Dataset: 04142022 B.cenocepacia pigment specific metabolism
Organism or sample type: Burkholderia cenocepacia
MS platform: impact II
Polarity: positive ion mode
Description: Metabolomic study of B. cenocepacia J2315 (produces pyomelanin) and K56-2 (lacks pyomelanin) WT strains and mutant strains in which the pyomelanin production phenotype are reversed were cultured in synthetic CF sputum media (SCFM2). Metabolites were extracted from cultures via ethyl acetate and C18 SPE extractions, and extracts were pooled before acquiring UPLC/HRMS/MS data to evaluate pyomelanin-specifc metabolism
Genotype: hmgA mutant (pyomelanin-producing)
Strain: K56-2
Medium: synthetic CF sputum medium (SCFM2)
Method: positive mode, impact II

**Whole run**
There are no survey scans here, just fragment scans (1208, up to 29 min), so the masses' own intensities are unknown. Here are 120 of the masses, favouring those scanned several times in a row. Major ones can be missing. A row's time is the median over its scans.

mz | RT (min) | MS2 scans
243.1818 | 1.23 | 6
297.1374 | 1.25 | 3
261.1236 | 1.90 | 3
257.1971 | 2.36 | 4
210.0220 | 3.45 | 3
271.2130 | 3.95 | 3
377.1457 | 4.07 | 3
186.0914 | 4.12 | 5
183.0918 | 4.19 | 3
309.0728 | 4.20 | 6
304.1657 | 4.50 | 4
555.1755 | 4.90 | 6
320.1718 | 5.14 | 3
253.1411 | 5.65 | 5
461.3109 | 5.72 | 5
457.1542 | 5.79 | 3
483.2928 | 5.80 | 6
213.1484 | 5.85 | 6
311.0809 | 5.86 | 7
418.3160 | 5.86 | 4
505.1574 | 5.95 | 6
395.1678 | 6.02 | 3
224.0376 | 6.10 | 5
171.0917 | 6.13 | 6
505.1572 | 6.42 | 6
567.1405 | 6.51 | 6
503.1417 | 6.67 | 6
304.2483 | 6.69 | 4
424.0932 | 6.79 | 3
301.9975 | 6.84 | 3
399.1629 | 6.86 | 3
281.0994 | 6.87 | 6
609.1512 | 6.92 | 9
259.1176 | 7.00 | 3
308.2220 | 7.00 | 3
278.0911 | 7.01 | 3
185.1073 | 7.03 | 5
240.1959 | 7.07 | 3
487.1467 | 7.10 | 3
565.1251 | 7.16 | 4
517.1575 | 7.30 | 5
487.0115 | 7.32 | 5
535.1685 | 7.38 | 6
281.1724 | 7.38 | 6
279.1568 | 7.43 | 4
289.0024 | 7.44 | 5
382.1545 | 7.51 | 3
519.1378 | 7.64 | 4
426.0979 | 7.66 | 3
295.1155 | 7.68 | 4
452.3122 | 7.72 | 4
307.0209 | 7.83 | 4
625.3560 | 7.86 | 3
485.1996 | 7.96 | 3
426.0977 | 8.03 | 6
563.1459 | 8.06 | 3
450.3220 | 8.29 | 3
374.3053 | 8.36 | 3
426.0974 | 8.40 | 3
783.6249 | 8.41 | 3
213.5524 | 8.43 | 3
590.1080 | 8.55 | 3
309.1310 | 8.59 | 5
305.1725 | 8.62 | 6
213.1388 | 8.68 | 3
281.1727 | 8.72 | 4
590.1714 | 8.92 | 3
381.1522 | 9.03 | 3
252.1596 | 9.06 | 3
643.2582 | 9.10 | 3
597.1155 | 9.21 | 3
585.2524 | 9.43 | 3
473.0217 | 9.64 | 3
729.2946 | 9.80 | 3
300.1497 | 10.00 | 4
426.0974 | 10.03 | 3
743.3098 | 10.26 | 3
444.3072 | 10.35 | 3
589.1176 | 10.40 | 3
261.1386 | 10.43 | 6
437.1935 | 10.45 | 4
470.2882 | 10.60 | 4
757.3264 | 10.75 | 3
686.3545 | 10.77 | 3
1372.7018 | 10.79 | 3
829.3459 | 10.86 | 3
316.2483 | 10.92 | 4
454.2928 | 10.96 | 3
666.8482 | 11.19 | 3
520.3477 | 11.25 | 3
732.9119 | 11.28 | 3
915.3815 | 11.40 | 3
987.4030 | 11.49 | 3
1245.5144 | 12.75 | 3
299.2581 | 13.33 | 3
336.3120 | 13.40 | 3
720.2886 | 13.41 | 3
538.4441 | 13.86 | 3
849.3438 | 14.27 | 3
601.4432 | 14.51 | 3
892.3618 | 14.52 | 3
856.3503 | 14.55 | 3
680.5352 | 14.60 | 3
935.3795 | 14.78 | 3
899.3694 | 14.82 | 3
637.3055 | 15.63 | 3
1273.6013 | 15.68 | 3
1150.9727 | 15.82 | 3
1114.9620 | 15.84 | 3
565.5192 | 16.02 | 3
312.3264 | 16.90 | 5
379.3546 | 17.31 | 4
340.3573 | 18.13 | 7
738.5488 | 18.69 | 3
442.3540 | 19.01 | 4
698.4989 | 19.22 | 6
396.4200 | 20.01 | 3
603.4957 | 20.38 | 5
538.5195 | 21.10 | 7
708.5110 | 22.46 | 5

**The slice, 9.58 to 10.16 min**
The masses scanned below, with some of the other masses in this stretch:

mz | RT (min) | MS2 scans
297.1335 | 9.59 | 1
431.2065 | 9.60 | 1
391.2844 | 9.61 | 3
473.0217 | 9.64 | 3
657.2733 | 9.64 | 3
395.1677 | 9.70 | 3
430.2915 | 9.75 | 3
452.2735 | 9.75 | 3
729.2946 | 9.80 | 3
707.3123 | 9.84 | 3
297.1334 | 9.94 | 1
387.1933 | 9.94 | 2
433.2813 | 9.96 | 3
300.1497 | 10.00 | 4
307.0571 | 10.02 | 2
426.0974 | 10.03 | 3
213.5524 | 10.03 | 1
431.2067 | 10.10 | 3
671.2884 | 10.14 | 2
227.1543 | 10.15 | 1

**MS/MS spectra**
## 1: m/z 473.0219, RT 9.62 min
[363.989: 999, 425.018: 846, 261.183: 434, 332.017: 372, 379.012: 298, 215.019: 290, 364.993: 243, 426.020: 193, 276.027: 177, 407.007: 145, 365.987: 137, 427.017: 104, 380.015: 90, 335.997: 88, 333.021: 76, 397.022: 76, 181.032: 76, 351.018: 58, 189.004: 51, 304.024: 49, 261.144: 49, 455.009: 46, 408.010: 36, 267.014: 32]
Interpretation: Probably not a sample metabolite as such: iron adduct ion, FeC14H20NO12Na+.

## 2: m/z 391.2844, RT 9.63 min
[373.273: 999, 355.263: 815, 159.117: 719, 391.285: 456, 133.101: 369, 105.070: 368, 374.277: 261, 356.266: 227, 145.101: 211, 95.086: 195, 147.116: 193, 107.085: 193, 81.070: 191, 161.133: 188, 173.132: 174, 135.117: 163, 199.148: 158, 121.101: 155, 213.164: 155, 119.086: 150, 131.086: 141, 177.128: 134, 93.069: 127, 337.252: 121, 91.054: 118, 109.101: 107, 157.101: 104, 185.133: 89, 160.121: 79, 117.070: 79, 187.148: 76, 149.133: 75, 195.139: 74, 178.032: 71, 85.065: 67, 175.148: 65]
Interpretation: Ion C24H39O4+, likely [M+H]+ of C24H38O4; structure open. Likely class: Steroids and steroid derivatives.
Annotated peaks: 81.070 C6H9+; 85.065 C5H9O+; 91.054 C7H7+; 93.069 C7H9+; 95.086 C7H11+; 105.070 C8H9+; 107.085 C8H11+; 109.101 C8H13+; 117.070 C9H9+; 119.086 C9H11+; 121.101 C9H13+; 131.086 C10H11+; 133.101 C10H13+; 135.117 C10H15+; 145.101 C11H13+; 147.116 C11H15+; 149.133 C11H17+; 157.101 C12H13+; 159.117 C12H15+; 161.133 C12H17+; 173.132 C13H17+; 175.148 C13H19+; 177.128 C12H17O+; 185.133 C14H17+; 187.148 C14H19+; 195.139 C12H19O2+; 199.148 C15H19+; 213.164 C16H21+; 337.252 C24H33O+; 355.263 C24H35O2+; 373.273 C24H37O3+; 391.285 precursor
Structure candidates for C24H38O4 [M+H]+, most likely first: CC(CCC(=O)O)C1CCC2C3CC(=O)C4CC(O)CCC4(C)C3CCC12C (0.09); 3beta,7beta-Dihydroxychol-5-en-24-oic Acid, CC(CCC(=O)O)C1CCC2C3C(O)C=C4CC(O)CCC4(C)C3CCC12C (0.05); not listed (0.86)

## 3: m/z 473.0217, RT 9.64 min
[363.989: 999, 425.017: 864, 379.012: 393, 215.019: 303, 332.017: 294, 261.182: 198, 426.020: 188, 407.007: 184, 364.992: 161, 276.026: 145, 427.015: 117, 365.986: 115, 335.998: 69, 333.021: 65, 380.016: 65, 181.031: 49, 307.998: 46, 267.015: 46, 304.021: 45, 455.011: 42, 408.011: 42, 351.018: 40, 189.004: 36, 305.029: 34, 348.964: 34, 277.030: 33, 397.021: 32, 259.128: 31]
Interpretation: Probably not a sample metabolite as such: iron adduct ion, FeC14H20NO12Na+.

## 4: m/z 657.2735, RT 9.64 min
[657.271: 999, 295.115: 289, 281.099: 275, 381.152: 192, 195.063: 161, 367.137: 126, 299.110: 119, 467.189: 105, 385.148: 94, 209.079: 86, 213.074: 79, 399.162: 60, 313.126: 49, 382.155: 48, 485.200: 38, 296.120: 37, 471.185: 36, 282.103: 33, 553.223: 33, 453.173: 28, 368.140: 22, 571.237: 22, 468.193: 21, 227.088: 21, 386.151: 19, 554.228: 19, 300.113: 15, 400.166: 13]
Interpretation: Ion C29H46NaO15+, likely [M+Na]+ of C29H46O15; structure open. Likely class: Carboxylic acids and derivatives.
Annotated peaks: 195.063 C8H12NaO4+; 209.079 C9H14NaO4+; 213.074 C8H14NaO5+; 227.088 C9H16NaO5+; 281.099 C12H18NaO6+; 295.115 C13H20NaO6+; 299.110 C12H20NaO7+; 313.126 C13H22NaO7+; 367.137 C16H24NaO8+; 381.152 C17H26NaO8+; 385.148 C16H26NaO9+; 399.162 C17H28NaO9+; 453.173 C20H30NaO10+; 467.189 C21H32NaO10+; 657.271 precursor
Structure candidates for C29H46O15 [M+Na]+, most likely first: COC(=O)CC(C)OC(=O)CC(C)OC(=O)CC(C)OC(=O)CC(C)OC(=O)CC(C)OC(=O)CC(C)OC(=O)CC(C)O (in silico) (0.18); not listed (0.82)

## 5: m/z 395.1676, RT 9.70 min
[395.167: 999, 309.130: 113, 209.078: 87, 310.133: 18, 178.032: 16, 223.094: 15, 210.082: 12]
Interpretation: The ion is C18H28NaO8+.
Annotated peaks: 209.078 C9H14NaO4+; 223.094 C10H16NaO4+; 309.130 C14H22NaO6+; 395.167 precursor

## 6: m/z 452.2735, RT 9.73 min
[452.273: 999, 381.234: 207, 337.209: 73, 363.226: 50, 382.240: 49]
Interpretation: The ion is C21H39N3NaO6+. This ion alone may not settle the call.

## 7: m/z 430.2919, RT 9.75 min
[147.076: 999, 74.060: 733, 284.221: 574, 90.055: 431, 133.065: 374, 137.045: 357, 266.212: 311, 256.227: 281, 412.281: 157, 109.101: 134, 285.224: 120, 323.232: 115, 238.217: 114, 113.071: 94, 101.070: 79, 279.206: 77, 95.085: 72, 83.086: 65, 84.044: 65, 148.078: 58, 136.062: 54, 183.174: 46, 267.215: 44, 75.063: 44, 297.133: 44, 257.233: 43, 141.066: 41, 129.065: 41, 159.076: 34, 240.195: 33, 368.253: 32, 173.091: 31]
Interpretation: Ion C21H40N3O6+, likely [M+H]+ of C21H39N3O6; structure open. Likely class: Carboxylic acids and derivatives.
Annotated peaks: 74.060 C3H8NO+; 83.086 C6H11+; 84.044 C4H6NO+; 90.055 C3H8NO2+; 95.085 C7H11+; 101.070 C4H9N2O+; 109.101 C8H13+; 113.071 C5H9N2O+; 129.065 C5H9N2O2+; 133.065 C9H9O+; 137.045 C4H9O5+; 141.066 C6H9N2O2+; 147.076 C5H11N2O3+; 183.174 C12H23O+; 238.217 C15H28NO+; 256.227 C15H30NO2+; 266.212 C16H28NO2+; 279.206 C16H27N2O2+; 284.221 C16H30NO3+; 323.232 C18H31N2O3+; 412.281 C21H38N3O5+
Structure candidates for C21H39N3O6 [M+H]+, most likely first: CCCCCCCCCCCC(=O)NC(C(=O)NCC(=O)NC(C)C(=O)O)C(C)O (in silico) (0.16); not listed (0.84)

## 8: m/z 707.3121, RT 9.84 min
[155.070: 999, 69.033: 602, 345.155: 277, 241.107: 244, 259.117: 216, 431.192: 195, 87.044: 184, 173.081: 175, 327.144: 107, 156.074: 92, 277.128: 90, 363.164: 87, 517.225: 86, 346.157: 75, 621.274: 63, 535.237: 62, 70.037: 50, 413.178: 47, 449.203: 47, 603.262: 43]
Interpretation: Ion C32H51O17+, likely [M+H]+ of C32H50O17; structure open. Likely class: Carboxylic acids and derivatives.
Annotated peaks: 69.033 C4H5O+; 87.044 C4H7O2+; 155.070 C8H11O3+; 173.081 C8H13O4+; 241.107 C12H17O5+; 259.117 C12H19O6+; 277.128 C12H21O7+; 327.144 C16H23O7+; 345.155 C16H25O8+; 363.164 C16H27O9+; 431.192 C20H31O10+; 535.237 C24H39O13+; 603.262 C28H43O14+; 621.274 C28H45O15+
Structure candidates for C32H50O17 [M+H]+, most likely first: CC(O)CC(=O)OC(C)CC(=O)OC(C)CC(=O)OC(C)CC(=O)OC(C)CC(=O)OC(C)CC(=O)OC(C)CC(=O)OC(C)CC(=O)O (in silico) (0.22); not listed (0.78)

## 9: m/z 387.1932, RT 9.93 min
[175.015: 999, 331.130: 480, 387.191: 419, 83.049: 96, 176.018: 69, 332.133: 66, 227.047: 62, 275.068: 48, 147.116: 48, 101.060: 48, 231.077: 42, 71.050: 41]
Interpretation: Losses from the precursor: C4H8 to 331.130. Candidate ion formulas, none certain: C19H32O6P+ 0.58; C24H28NaO3+ 0.15; C21H32KO4+ 0.08. The first would be C19H31O6P as [M+H]+. Assuming C19H32O6P+: peaks explained: 331.130 C15H24O6P+, 275.068 C11H16O6P+, 227.047 C10H12O4P+, 175.015 C6H8O4P+, 147.116 C11H15+, 101.060 C5H9O2+, 83.049 C5H7O+, 71.050 C4H7O+. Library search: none.

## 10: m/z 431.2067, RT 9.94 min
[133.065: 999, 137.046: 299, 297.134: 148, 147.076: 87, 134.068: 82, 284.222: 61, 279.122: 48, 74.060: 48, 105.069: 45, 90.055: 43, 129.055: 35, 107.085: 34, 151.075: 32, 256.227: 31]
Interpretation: Ion C24H31O7+, likely [M+H]+ of C24H30O7; structure open. Likely class: Benzene and substituted derivatives.
Annotated peaks: 105.069 C8H9+; 133.065 C9H9O+; 279.122 C15H19O5+; 297.134 C15H21O6+

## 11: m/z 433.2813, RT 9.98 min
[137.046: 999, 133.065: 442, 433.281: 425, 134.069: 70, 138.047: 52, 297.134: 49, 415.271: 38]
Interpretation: Candidate ion formulas, none certain: C23H37N4O4+ 0.55. The first would be C23H36N4O4 as [M+H]+. Assuming C23H37N4O4+: fragment formulas: 137.046 C5H5N4O+, 133.065 C9H9O+. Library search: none.

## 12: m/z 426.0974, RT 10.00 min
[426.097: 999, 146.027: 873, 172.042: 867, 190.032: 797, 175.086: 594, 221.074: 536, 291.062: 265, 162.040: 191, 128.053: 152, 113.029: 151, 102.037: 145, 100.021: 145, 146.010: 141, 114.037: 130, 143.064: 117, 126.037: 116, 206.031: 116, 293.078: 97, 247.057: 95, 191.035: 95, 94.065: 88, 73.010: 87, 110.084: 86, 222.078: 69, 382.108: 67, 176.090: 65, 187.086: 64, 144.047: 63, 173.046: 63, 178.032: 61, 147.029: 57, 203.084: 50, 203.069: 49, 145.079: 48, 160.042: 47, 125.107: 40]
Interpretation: Ion C18H24N3O3S3+, likely [M+H]+ of C18H23N3O3S3; structure open.
Annotated peaks: 73.010 C3H5S+; 94.065 C6H8N+; 100.021 C4H6NS+; 102.037 C4H8NS+; 114.037 C5H8NS+; 125.107 C7H13N2+; 126.037 C6H8NS+; 128.053 C6H10NS+; 143.064 C6H11N2S+; 144.047 C6H10NOS+; 145.079 C6H13N2S+; 146.010 C5H8NS2+; 146.027 C5H8NO2S+; 160.042 C6H10NO2S+; 162.040 C6H12NS2+; 172.042 C7H10NO2S+; 175.086 C10H11N2O+; 178.032 C9H8NOS+; 187.086 C11H11N2O+; 190.032 C10H8NOS+; 203.069 C12H11O3+; 206.031 C7H12NO2S2+; 221.074 C11H13N2OS+; 291.062 C14H15N2OS2+; 293.078 C14H17N2OS2+; 382.108 C17H24N3OS3+; 426.097 precursor
Structure candidates for C18H23N3O3S3 [M+H]+, most likely first: CN1C(C(=O)O)CSC1C1CSC(C2CSC(c3ccccc3O)=N2)N1C (in silico) (0.15); not listed (0.85)

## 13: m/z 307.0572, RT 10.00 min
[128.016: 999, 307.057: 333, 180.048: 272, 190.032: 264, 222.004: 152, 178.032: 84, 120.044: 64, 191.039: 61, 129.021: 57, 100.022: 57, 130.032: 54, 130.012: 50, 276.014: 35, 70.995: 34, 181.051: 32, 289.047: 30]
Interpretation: Ion formula probably C14H15N2O2S2+.
Annotated peaks: 100.022 C4H6NS+; 120.044 C7H6NO+; 128.016 C5H6NOS+; 130.032 C5H8NOS+; 178.032 C9H8NOS+; 180.048 C9H10NOS+; 190.032 C10H8NOS+; 222.004 C10H8NOS2+; 307.057 precursor

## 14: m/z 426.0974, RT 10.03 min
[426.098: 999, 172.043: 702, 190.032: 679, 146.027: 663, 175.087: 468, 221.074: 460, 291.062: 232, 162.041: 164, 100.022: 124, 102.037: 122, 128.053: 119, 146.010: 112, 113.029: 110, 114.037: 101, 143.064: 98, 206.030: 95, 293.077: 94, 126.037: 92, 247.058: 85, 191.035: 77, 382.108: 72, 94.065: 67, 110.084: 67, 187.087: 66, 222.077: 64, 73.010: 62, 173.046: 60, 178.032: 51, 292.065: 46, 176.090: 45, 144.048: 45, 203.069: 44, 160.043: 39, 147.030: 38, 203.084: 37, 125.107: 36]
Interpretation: Ion C18H24N3O3S3+, likely [M+H]+ of C18H23N3O3S3; structure open.
Annotated peaks: 73.010 C3H5S+; 94.065 C6H8N+; 100.022 C4H6NS+; 102.037 C4H8NS+; 114.037 C5H8NS+; 125.107 C7H13N2+; 126.037 C6H8NS+; 128.053 C6H10NS+; 143.064 C6H11N2S+; 144.048 C6H10NOS+; 146.010 C5H8NS2+; 146.027 C5H8NO2S+; 160.043 C6H10NO2S+; 162.041 C6H12NS2+; 172.043 C7H10NO2S+; 175.087 C10H11N2O+; 178.032 C9H8NOS+; 187.087 C11H11N2O+; 190.032 C10H8NOS+; 203.084 C8H15N2O2S+; 206.030 C7H12NO2S2+; 221.074 C11H13N2OS+; 291.062 C14H15N2OS2+; 293.077 C14H17N2OS2+; 382.108 C17H24N3OS3+; 426.098 precursor
Structure candidates for C18H23N3O3S3 [M+H]+, most likely first: CN1C(C(=O)O)CSC1C1CSC(C2CSC(c3ccccc3O)=N2)N1C (in silico) (0.15); not listed (0.85)

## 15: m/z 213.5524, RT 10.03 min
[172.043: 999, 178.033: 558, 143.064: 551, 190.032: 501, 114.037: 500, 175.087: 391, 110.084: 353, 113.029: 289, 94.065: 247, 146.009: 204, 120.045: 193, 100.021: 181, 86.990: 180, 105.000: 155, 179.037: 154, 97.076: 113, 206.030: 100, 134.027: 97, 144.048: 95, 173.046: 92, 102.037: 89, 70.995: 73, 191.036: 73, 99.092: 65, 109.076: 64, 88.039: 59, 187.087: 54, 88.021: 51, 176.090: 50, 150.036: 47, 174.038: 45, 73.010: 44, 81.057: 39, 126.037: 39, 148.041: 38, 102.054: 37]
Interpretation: No confident formula. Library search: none.

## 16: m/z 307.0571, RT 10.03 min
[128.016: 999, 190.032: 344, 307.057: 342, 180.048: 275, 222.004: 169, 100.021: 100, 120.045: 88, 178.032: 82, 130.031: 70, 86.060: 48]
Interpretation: Ion formula probably C14H15N2O2S2+.
Annotated peaks: 86.060 C4H8NO+; 100.021 C4H6NS+; 120.045 C7H6NO+; 128.016 C5H6NOS+; 130.031 C5H8NOS+; 178.032 C9H8NOS+; 180.048 C9H10NOS+; 190.032 C10H8NOS+; 222.004 C10H8NOS2+; 307.057 precursor

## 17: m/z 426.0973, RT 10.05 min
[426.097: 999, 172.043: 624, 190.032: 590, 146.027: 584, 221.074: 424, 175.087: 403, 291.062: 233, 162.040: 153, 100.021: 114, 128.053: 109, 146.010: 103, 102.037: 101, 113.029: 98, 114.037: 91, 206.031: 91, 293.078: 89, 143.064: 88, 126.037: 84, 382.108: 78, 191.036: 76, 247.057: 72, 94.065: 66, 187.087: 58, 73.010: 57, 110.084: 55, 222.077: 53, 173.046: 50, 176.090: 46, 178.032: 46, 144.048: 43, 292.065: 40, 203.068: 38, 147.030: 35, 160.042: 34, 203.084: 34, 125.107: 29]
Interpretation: Ion C18H24N3O3S3+, likely [M+H]+ of C18H23N3O3S3; structure open.
Annotated peaks: 73.010 C3H5S+; 94.065 C6H8N+; 100.021 C4H6NS+; 102.037 C4H8NS+; 114.037 C5H8NS+; 125.107 C7H13N2+; 126.037 C6H8NS+; 128.053 C6H10NS+; 143.064 C6H11N2S+; 144.048 C6H10NOS+; 146.010 C5H8NS2+; 146.027 C5H8NO2S+; 160.042 C6H10NO2S+; 162.040 C6H12NS2+; 172.043 C7H10NO2S+; 175.087 C10H11N2O+; 178.032 C9H8NOS+; 187.087 C11H11N2O+; 190.032 C10H8NOS+; 203.068 C8H15N2S2+; 203.084 C8H15N2O2S+; 206.031 C7H12NO2S2+; 221.074 C11H13N2OS+; 291.062 C14H15N2OS2+; 293.078 C14H17N2OS2+; 382.108 C17H24N3OS3+; 426.097 precursor
Structure candidates for C18H23N3O3S3 [M+H]+, most likely first: CN1C(C(=O)O)CSC1C1CSC(C2CSC(c3ccccc3O)=N2)N1C (in silico) (0.15); not listed (0.85)

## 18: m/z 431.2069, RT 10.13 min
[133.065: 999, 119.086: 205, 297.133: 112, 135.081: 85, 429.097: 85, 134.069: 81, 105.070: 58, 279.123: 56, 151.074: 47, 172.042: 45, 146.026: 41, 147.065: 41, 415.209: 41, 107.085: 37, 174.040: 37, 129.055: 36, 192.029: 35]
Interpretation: Ion formula probably C24H31O7+.
Annotated peaks: 105.070 C8H9+; 119.086 C9H11+; 133.065 C9H9O+; 135.081 C9H11O+; 147.065 C6H11O4+; 151.074 C9H11O2+; 279.123 C15H19O5+; 297.133 C15H21O6+

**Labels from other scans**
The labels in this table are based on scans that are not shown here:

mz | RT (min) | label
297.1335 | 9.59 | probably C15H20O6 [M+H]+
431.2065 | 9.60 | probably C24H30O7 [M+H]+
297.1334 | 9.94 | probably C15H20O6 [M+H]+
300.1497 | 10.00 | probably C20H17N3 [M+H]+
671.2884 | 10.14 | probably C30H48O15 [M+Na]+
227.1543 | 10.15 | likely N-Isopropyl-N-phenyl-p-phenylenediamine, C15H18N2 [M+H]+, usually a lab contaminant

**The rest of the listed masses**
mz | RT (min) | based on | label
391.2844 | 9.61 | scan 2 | probably C24H38O4 [M+H]+
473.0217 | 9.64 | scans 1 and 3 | probably an iron adduct ion
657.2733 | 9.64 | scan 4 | probably C29H46O15 [M+Na]+
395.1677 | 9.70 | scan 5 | C18H28NaO8+
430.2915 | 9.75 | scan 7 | probably C21H39N3O6 [M+H]+
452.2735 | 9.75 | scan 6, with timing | probably [M+Na]+ of the molecule that gives 430.2915 (C21H39N3O6)
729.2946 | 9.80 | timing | probably [M+Na]+ of the molecule that gives 707.3123 (C32H50O17)
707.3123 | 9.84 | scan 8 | probably C32H50O17 [M+H]+
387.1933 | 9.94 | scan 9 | unassigned
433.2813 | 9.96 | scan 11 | unassigned
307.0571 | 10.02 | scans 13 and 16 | tentatively C14H15N2O2S2+
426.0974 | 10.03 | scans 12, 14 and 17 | probably C18H23N3O3S3 [M+H]+
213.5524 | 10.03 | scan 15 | unassigned
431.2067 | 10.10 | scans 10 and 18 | probably C24H30O7 [M+H]+

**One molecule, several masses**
- At 9.75 min, 2 masses probably come from one molecule, C21H39N3O6: 430.2915 [M+H]+ and 452.2735 [M+Na]+.
- At 9.84 min, 2 masses probably come from one molecule, C32H50O17: 707.3123 [M+H]+ and 729.2946 [M+Na]+.